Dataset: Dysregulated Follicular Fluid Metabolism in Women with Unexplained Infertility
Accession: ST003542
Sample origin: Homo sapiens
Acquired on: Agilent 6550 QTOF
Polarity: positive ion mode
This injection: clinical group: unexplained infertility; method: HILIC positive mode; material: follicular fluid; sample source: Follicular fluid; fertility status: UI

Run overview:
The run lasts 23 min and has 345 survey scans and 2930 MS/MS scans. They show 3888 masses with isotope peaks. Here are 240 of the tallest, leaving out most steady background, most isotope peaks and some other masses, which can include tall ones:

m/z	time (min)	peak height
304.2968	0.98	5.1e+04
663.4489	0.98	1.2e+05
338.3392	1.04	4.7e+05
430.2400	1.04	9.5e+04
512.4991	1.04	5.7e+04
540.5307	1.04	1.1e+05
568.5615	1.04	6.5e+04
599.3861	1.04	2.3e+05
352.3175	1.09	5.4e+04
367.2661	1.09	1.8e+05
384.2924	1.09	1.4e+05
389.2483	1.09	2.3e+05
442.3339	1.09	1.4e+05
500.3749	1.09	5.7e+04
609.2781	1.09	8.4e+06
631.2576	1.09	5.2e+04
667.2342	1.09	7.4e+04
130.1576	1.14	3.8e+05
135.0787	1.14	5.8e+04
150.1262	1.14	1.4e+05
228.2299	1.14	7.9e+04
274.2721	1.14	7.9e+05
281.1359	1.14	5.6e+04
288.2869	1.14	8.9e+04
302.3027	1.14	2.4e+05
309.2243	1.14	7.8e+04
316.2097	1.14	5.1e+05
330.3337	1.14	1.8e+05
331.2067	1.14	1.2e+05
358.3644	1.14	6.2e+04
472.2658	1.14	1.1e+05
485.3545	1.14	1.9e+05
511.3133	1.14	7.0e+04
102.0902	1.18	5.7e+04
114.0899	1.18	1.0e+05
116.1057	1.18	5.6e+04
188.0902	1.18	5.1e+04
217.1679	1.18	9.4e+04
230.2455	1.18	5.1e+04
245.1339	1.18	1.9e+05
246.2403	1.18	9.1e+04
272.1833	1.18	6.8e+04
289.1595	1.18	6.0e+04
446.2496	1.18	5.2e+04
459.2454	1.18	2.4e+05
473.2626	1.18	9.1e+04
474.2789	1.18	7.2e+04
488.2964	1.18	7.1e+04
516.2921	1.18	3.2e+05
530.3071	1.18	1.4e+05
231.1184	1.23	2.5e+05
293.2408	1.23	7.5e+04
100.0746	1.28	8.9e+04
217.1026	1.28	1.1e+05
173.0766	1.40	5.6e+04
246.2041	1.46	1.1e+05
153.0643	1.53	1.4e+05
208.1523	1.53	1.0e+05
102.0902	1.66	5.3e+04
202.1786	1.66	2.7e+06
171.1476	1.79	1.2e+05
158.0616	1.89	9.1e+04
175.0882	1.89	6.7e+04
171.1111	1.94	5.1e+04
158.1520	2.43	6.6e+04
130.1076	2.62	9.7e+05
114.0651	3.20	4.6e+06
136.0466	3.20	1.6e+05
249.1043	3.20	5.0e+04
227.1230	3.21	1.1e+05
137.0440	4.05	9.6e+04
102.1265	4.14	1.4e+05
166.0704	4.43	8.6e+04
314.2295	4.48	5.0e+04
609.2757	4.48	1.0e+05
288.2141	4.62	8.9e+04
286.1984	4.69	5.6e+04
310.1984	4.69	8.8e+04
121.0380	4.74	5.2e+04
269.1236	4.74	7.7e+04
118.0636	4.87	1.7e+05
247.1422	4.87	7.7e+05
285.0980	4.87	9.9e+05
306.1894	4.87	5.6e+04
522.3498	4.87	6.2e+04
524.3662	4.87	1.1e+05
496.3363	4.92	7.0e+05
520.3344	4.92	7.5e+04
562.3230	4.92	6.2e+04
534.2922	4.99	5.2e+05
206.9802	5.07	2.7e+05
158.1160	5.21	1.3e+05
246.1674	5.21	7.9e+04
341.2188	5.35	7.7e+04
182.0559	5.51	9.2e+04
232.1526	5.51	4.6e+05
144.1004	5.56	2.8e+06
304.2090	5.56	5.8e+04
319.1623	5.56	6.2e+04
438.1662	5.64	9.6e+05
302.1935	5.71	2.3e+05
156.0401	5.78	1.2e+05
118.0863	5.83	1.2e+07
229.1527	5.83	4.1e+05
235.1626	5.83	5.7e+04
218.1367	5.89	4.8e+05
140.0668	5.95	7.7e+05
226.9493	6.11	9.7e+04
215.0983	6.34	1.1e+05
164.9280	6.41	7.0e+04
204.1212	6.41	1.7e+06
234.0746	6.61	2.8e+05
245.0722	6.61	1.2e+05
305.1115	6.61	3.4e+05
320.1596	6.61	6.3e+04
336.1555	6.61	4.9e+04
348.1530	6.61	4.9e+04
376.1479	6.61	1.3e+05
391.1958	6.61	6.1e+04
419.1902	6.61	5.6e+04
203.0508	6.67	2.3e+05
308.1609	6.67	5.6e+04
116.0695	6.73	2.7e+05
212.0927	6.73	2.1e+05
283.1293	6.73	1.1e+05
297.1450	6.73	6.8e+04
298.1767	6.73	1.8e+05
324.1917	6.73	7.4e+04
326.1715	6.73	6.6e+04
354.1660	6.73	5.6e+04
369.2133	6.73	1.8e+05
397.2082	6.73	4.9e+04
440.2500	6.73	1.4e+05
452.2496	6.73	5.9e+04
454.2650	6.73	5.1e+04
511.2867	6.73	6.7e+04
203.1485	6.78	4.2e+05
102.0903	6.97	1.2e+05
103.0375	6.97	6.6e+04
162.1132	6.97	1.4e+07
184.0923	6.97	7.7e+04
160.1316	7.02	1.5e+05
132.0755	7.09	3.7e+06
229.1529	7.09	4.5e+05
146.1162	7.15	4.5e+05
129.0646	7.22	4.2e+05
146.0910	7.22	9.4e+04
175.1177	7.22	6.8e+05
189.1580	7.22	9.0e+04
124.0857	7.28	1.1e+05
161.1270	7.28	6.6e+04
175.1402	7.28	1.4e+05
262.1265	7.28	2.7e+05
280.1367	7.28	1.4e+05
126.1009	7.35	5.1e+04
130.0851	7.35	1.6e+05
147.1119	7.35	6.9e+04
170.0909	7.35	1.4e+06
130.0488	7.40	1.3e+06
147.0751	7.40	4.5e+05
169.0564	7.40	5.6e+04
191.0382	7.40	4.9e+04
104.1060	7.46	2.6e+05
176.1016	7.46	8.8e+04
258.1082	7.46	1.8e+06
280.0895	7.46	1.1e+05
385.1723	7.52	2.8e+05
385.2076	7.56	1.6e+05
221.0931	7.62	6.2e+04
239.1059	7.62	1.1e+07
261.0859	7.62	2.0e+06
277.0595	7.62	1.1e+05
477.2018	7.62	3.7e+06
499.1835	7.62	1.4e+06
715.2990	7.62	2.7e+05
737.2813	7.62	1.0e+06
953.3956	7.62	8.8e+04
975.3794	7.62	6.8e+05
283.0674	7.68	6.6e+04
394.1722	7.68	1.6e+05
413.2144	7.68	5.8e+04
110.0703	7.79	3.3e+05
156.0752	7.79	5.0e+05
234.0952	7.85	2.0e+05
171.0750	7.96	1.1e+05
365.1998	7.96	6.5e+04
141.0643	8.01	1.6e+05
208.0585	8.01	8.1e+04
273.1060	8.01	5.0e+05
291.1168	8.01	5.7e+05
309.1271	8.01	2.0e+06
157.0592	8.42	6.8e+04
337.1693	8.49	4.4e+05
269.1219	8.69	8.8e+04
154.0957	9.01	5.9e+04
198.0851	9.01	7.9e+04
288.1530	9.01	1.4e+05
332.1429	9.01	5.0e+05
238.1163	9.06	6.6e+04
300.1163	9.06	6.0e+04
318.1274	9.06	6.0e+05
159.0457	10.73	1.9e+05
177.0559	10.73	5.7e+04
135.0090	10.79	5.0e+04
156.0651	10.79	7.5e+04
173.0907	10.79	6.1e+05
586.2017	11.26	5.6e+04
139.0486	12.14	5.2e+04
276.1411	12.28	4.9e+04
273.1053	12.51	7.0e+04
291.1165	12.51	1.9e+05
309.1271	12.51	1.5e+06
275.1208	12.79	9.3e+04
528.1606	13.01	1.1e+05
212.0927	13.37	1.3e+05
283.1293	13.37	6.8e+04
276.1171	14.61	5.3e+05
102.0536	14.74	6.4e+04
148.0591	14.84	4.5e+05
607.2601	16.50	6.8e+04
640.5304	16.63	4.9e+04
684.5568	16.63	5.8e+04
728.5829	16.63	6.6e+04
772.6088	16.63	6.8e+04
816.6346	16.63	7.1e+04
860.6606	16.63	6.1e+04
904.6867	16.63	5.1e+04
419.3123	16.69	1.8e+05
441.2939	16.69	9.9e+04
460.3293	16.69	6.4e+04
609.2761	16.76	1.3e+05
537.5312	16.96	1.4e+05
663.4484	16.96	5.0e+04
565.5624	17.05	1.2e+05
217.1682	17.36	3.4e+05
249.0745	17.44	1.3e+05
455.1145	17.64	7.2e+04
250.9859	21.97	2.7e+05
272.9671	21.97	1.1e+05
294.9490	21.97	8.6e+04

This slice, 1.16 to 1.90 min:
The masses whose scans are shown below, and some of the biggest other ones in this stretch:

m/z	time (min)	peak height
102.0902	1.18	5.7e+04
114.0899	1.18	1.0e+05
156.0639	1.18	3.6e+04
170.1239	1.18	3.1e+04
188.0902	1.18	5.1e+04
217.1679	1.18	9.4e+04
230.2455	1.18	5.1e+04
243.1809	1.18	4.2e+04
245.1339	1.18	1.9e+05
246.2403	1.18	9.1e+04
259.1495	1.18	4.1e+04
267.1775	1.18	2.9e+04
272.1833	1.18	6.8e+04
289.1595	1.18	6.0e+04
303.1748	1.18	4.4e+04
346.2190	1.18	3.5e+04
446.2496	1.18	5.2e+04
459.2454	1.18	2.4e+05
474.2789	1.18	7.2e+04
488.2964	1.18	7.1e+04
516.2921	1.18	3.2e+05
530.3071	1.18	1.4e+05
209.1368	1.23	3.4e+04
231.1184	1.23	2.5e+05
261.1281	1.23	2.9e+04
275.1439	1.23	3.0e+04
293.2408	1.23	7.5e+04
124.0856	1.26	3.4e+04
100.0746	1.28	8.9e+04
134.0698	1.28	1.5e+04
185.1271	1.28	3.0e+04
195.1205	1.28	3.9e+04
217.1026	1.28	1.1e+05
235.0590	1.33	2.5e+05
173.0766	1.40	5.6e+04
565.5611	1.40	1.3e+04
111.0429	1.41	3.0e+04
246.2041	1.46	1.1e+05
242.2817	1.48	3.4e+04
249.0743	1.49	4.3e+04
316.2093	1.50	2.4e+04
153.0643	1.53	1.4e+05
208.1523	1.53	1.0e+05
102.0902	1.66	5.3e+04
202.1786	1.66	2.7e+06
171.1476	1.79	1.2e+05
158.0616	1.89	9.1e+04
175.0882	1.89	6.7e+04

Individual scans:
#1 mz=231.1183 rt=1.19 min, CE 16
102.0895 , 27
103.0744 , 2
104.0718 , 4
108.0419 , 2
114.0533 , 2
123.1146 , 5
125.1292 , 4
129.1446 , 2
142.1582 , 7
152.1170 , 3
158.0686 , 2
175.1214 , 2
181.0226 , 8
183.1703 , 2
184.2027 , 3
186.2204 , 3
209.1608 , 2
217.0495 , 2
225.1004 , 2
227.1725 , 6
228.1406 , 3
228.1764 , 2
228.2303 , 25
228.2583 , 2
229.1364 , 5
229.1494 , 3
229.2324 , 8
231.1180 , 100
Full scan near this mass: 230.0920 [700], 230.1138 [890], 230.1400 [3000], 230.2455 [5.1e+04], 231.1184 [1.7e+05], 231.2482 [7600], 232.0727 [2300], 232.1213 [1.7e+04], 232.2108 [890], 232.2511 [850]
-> Unassigned.

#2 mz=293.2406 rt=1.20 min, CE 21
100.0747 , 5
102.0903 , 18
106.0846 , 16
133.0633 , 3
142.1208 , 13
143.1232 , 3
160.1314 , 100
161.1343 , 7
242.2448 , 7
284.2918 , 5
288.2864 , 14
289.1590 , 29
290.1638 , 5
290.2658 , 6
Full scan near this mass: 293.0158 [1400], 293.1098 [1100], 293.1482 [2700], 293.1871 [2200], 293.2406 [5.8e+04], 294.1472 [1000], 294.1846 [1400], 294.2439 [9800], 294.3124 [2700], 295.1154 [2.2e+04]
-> Likely Edetol, CC(O)CN(CCN(CC(C)O)CC(C)O)CC(C)O (C14H32N2O4, [M+H]+).
Chance of each structure for C14H32N2O4 [M+H]+: Edetol, CC(O)CN(CCN(CC(C)O)CC(C)O)CC(C)O 0.72 | not listed 0.28
Annotated peaks: m/z 100.0747 C5H10NO+ | m/z 102.0903 C5H12NO+ | m/z 106.0846 C4H12NO2+ | m/z 142.1208 C8H16NO+ | m/z 160.1314 C8H18NO2+

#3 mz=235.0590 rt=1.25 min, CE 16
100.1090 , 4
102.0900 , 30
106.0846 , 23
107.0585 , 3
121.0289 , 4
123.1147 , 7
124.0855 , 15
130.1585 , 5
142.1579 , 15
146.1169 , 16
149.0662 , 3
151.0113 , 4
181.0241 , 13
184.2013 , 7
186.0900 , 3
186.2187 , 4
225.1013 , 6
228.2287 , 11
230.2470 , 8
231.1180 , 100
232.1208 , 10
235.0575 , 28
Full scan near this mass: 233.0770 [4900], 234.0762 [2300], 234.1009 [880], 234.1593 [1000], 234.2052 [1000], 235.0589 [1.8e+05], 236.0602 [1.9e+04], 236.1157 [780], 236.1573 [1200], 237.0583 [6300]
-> Fragments with one fitting formula: 124.0855 C6H10N3+, 106.0846 C4H12NO2+.

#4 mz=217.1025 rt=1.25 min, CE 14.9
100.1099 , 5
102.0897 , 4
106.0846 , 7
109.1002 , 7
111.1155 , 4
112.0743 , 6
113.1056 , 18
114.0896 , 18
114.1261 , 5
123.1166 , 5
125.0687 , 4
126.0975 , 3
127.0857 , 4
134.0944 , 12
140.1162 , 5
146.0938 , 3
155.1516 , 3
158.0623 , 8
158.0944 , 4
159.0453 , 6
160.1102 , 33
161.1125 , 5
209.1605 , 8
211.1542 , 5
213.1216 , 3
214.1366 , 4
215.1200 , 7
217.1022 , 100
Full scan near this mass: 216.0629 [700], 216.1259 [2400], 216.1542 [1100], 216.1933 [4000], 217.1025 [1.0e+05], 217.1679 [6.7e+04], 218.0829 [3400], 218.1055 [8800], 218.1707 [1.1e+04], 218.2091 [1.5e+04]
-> Fragments with one fitting formula: 140.1162 C7H14N3+, 113.1056 C6H13N2+, 106.0846 C4H12NO2+.

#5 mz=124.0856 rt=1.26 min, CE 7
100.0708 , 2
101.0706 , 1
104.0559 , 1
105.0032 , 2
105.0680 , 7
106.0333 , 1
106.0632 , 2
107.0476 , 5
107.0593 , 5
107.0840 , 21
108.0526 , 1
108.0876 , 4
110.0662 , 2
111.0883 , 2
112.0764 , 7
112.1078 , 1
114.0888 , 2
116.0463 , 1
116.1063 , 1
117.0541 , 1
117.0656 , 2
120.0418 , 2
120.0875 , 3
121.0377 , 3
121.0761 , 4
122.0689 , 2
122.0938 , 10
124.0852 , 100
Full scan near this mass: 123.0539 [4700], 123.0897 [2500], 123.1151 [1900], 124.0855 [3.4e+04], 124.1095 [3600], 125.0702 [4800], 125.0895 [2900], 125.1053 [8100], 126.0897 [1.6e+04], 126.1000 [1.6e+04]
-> Tentative composition C6H10N3+. The call may need more than this one scan.

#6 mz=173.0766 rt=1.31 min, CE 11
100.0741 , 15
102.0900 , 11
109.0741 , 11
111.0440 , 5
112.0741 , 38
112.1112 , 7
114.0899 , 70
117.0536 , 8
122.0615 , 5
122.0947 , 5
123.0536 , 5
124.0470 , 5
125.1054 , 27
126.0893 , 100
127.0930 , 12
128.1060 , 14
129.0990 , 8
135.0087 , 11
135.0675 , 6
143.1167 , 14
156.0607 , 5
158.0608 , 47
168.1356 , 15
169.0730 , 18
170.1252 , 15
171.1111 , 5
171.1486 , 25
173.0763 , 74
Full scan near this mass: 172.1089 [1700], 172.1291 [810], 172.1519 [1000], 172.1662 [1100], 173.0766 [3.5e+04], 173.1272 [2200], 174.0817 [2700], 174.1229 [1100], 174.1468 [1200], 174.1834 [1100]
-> Fragments with one fitting formula: 117.0536 C5H9O3+.

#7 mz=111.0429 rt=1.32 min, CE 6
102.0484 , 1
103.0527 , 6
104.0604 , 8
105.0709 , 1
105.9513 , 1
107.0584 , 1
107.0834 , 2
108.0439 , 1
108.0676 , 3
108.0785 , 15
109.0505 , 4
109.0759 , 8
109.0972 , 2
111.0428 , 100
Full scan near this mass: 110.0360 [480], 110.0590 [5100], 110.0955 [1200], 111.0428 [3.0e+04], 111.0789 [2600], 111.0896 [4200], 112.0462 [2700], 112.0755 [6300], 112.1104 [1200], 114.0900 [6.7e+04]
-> Unknown.

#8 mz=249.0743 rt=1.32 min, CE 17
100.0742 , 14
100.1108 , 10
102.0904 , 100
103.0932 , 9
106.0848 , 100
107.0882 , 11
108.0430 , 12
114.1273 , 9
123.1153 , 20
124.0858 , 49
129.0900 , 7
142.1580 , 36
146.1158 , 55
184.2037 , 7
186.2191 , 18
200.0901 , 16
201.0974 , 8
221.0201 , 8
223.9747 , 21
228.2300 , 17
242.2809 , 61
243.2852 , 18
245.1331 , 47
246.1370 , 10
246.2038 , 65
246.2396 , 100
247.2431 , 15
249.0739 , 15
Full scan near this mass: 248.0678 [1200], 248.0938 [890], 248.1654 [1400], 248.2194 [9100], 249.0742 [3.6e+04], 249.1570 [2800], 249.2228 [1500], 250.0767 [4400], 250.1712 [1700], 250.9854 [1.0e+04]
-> Fragments with one fitting formula: 106.0848 C4H12NO2+, 100.1108 C6H14N+.

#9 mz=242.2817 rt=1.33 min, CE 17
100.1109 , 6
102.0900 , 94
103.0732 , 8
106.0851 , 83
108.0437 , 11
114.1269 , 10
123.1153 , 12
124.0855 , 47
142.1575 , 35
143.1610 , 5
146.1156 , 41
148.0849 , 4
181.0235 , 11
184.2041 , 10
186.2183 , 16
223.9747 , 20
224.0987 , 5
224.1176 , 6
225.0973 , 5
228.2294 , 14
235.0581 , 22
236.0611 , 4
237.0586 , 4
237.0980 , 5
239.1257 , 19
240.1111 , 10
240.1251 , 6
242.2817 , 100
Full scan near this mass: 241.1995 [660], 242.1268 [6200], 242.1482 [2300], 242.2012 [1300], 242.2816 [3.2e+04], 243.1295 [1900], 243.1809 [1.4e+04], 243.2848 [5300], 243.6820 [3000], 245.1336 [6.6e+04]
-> Precursor loses C4H8 to 186.2183. Fragments with one fitting formula: 142.1575 C9H20N+, 114.1269 C7H16N+, 100.1109 C6H14N+.

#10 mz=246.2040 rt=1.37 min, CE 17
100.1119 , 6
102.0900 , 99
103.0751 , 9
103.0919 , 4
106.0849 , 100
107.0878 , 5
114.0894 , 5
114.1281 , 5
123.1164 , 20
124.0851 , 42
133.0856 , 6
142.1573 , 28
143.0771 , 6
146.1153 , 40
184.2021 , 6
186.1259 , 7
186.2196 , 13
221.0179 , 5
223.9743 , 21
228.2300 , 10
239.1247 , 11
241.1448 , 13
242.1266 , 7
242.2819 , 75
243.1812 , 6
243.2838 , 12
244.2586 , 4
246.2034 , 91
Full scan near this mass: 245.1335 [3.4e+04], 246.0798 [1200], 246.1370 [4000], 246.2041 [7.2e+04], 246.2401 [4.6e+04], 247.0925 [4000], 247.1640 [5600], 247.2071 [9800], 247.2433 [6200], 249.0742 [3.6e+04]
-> C13H28NO3+; most likely C13H27NO3 as [M+H]+. No structure assigned. A better scan would help confirm this.
Chance of each structure for C13H27NO3 [M+H]+: CC1(C)CC(O)CC(C)(C)N1CCOCCO (in silico) 0.16 | CC1(C)CC(OCCO)CC(C)(C)N1CCO 0.04 | CC(C)(O)CON1C(C)(C)CC(O)CC1(C)C 0.03 | not listed 0.77
Annotated peaks: m/z 100.1119 C6H14N+ | m/z 102.0900 C5H12NO+ | m/z 103.0751 C5H11O2+ | m/z 106.0849 C4H12NO2+ | m/z 114.0894 C6H12NO+ | m/z 123.1164 C9H15+ | m/z 142.1573 C9H20N+ | m/z 246.2034 precursor

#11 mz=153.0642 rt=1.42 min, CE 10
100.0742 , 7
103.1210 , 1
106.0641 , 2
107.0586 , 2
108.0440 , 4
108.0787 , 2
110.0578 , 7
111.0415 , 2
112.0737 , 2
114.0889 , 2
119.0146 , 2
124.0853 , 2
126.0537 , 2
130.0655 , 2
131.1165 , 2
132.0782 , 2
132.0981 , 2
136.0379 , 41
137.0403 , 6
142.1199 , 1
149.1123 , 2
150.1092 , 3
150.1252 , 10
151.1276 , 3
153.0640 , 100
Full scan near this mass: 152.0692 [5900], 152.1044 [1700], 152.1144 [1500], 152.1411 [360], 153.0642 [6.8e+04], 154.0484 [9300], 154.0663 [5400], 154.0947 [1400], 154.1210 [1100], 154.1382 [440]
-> The ion is C7H9N2O2+.
Annotated peaks: m/z 107.0586 C6H7N2+ | m/z 108.0440 C6H6NO+ | m/z 136.0379 C7H6NO2+ | m/z 153.0640 precursor

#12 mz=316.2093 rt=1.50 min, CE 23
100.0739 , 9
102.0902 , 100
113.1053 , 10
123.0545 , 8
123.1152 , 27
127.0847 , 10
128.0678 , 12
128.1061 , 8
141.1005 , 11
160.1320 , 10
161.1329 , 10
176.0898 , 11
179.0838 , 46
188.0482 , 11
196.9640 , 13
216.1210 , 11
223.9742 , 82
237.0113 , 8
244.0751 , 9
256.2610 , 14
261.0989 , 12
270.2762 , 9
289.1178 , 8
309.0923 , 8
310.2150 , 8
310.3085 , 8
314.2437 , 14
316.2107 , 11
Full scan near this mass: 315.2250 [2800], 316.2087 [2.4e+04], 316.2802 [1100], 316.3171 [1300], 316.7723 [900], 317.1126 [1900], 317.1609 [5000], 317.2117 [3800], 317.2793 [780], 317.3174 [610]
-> The ion is C16H30NO5+. A better scan would help confirm this.

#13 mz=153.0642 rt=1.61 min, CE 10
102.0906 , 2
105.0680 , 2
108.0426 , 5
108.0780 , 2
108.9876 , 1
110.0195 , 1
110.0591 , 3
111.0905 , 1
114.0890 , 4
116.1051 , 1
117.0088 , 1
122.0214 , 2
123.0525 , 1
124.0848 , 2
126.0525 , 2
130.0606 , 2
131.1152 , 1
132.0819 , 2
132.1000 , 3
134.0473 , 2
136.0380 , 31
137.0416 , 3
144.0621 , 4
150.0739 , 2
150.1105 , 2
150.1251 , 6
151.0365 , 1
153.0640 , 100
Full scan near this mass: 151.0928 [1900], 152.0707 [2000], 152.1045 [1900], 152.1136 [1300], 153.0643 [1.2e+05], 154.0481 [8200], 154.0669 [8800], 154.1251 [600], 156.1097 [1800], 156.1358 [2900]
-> The ion is C7H9N2O2+.
Chance of each structure for C7H8N2O2 [M+H]+: N1-Methyl-4-pyridone-3-carboxamide, Cn1ccc(=O)c(C(N)=O)c1 0.25 | not listed 0.75
Annotated peaks: m/z 108.0426 C6H6NO+ | m/z 110.0591 C6H8NO+ | m/z 136.0380 C7H6NO2+ | m/z 153.0640 precursor

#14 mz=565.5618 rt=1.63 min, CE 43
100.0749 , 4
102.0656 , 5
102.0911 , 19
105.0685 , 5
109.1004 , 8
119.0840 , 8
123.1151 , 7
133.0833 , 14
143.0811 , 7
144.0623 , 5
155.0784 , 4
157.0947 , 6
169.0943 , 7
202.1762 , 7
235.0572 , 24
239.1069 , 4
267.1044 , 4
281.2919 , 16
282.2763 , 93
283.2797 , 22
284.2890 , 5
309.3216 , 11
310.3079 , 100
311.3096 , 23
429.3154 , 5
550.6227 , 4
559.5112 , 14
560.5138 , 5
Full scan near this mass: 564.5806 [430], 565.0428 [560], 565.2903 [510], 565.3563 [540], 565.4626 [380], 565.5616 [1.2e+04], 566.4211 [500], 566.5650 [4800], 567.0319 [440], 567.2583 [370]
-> [M+H]+ of C36H72N2O2; a weak lead is N-[2-(hexadecanoylamino)ethyl]octadecanamide, CCCCCCCCCCCCCCCCCC(=O)NCCNC(=O)CCCCCCCCCCCCCCC or something close to it. Likely class: Fatty Acyls.
Annotated peaks: m/z 100.0749 C5H10NO+ | m/z 102.0911 C5H12NO+ | m/z 105.0685 C8H9+ | m/z 109.1004 C8H13+ | m/z 119.0840 C9H11+ | m/z 123.1151 C9H15+ | m/z 143.0811 C6H11N2O2+ | m/z 281.2919 C18H37N2+ | m/z 282.2763 C18H36NO+ | m/z 310.3079 C20H40NO+

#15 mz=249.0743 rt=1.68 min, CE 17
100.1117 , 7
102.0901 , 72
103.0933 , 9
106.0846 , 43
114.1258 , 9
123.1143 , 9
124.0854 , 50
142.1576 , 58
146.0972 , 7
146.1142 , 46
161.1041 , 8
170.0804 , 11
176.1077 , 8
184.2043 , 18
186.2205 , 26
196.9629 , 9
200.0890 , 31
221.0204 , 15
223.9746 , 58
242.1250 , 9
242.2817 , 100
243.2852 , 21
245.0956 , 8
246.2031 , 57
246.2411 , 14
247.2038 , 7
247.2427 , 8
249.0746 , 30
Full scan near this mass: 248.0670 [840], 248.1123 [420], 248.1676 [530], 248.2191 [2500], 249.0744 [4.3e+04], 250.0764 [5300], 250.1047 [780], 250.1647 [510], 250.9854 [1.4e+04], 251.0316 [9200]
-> Fragments with one fitting formula: 170.0804 C8H12NO3+, 124.0854 C6H10N3+, 106.0846 C4H12NO2+, 100.1117 C6H14N+.

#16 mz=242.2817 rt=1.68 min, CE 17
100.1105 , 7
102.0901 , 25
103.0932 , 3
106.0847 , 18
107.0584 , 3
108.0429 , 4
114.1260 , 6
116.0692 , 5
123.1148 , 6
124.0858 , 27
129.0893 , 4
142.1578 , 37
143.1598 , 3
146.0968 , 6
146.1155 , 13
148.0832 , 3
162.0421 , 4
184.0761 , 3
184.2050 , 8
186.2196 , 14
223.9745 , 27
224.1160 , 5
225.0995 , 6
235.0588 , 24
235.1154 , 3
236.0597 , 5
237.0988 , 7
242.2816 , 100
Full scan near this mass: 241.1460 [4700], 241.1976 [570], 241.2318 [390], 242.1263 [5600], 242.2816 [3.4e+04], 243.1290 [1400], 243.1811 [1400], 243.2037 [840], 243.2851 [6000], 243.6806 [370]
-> Tentative composition C16H36N+. A better scan would help confirm this.

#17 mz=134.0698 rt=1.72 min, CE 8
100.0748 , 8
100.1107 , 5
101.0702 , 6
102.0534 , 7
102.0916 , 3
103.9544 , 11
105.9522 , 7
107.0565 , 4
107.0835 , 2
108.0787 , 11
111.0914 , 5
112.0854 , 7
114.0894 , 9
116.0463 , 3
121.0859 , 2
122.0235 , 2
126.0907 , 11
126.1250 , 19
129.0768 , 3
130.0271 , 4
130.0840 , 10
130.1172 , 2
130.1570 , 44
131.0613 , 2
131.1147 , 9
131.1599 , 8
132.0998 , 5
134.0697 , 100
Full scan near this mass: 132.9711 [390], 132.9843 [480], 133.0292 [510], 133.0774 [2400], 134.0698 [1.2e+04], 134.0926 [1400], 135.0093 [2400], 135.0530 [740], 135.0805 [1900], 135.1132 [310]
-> Fragments with one fitting formula: 101.0702 C4H9N2O+.

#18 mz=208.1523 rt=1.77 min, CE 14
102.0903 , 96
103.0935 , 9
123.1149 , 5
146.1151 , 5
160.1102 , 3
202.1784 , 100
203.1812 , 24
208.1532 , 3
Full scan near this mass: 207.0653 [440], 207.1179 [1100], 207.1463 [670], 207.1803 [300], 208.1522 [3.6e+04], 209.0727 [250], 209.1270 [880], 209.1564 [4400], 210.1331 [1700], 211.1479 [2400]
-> Tentative composition C9H22NO4+. A better scan would help confirm this. Much of the strong signal is not assigned to this ion.

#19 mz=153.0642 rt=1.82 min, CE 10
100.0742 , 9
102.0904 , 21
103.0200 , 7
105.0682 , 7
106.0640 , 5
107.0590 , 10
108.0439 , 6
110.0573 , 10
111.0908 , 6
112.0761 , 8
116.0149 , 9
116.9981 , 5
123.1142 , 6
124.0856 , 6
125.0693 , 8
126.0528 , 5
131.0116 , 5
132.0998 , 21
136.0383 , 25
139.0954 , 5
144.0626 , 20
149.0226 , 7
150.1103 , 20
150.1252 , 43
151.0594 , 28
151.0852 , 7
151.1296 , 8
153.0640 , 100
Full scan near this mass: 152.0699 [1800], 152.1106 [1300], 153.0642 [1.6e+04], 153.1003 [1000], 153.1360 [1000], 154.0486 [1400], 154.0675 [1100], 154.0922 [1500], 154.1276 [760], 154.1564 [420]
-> Tentative composition C7H9N2O2+. Much of the strong signal is not assigned to this ion.

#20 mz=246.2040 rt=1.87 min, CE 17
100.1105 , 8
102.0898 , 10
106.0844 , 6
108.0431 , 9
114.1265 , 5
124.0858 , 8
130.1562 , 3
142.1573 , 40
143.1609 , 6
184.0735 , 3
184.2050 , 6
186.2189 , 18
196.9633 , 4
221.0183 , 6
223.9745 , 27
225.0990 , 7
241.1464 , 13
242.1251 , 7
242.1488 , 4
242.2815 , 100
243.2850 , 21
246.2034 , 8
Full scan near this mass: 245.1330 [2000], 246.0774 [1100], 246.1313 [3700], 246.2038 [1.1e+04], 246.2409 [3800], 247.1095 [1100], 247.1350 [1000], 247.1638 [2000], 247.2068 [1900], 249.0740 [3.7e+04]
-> Fragments with one fitting formula: 142.1573 C9H20N+, 114.1265 C7H16N+, 100.1105 C6H14N+.

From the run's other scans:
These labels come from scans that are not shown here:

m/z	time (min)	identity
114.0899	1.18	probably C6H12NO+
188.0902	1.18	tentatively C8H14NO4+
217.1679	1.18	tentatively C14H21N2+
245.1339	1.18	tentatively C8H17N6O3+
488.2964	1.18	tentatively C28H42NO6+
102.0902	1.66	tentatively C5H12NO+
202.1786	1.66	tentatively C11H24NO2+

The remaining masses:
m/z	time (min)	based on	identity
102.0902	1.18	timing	probably an in-source fragment of the molecule that gives 293.2408 (likely Edetol), usually a lab contaminant
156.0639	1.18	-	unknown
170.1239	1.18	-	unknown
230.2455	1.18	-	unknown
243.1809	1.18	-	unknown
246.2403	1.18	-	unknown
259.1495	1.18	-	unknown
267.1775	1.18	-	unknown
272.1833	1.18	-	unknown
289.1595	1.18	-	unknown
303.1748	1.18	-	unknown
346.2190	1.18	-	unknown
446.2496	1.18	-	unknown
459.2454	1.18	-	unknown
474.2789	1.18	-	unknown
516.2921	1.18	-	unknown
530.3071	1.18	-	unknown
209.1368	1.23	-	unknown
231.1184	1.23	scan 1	unknown
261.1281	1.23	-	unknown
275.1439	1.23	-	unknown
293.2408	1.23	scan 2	likely Edetol, C14H32N2O4 [M+H]+, usually a lab contaminant
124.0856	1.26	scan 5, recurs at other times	tentatively C6H10N3+ (perhaps background, or a peak's tail)
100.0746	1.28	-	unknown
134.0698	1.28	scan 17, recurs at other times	unknown (perhaps background, or a peak's tail)
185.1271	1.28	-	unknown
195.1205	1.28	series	likely an ethoxylated polymer, one of a series 44.026 Da apart in neutral mass
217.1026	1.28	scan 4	unknown
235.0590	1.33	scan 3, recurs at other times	unknown (perhaps background, or a peak's tail)
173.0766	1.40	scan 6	unknown
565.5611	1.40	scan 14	tentatively N-[2-(hexadecanoylamino)ethyl]octadecanamide or an isomer, C36H72N2O2 [M+H]+, usually a lab contaminant
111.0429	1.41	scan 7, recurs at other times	unknown (perhaps background, or a peak's tail)
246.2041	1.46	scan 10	probably C13H27NO3 [M+H]+
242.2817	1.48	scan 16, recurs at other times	tentatively C16H36N+ (perhaps background, or a peak's tail)
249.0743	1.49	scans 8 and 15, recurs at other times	unknown (perhaps background, or a peak's tail)
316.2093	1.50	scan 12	probably C16H30NO5+
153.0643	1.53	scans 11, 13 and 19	C7H9N2O2+
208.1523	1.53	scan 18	tentatively C9H22NO4+ (the spectrum may be mixed)
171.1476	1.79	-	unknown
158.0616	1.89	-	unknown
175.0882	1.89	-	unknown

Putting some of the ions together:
- At 1.23 min, 2 masses probably come from one molecule, likely Edetol (C14H32N2O4), usually a lab contaminant: 293.2408 [M+H]+ and 102.0902 fragment.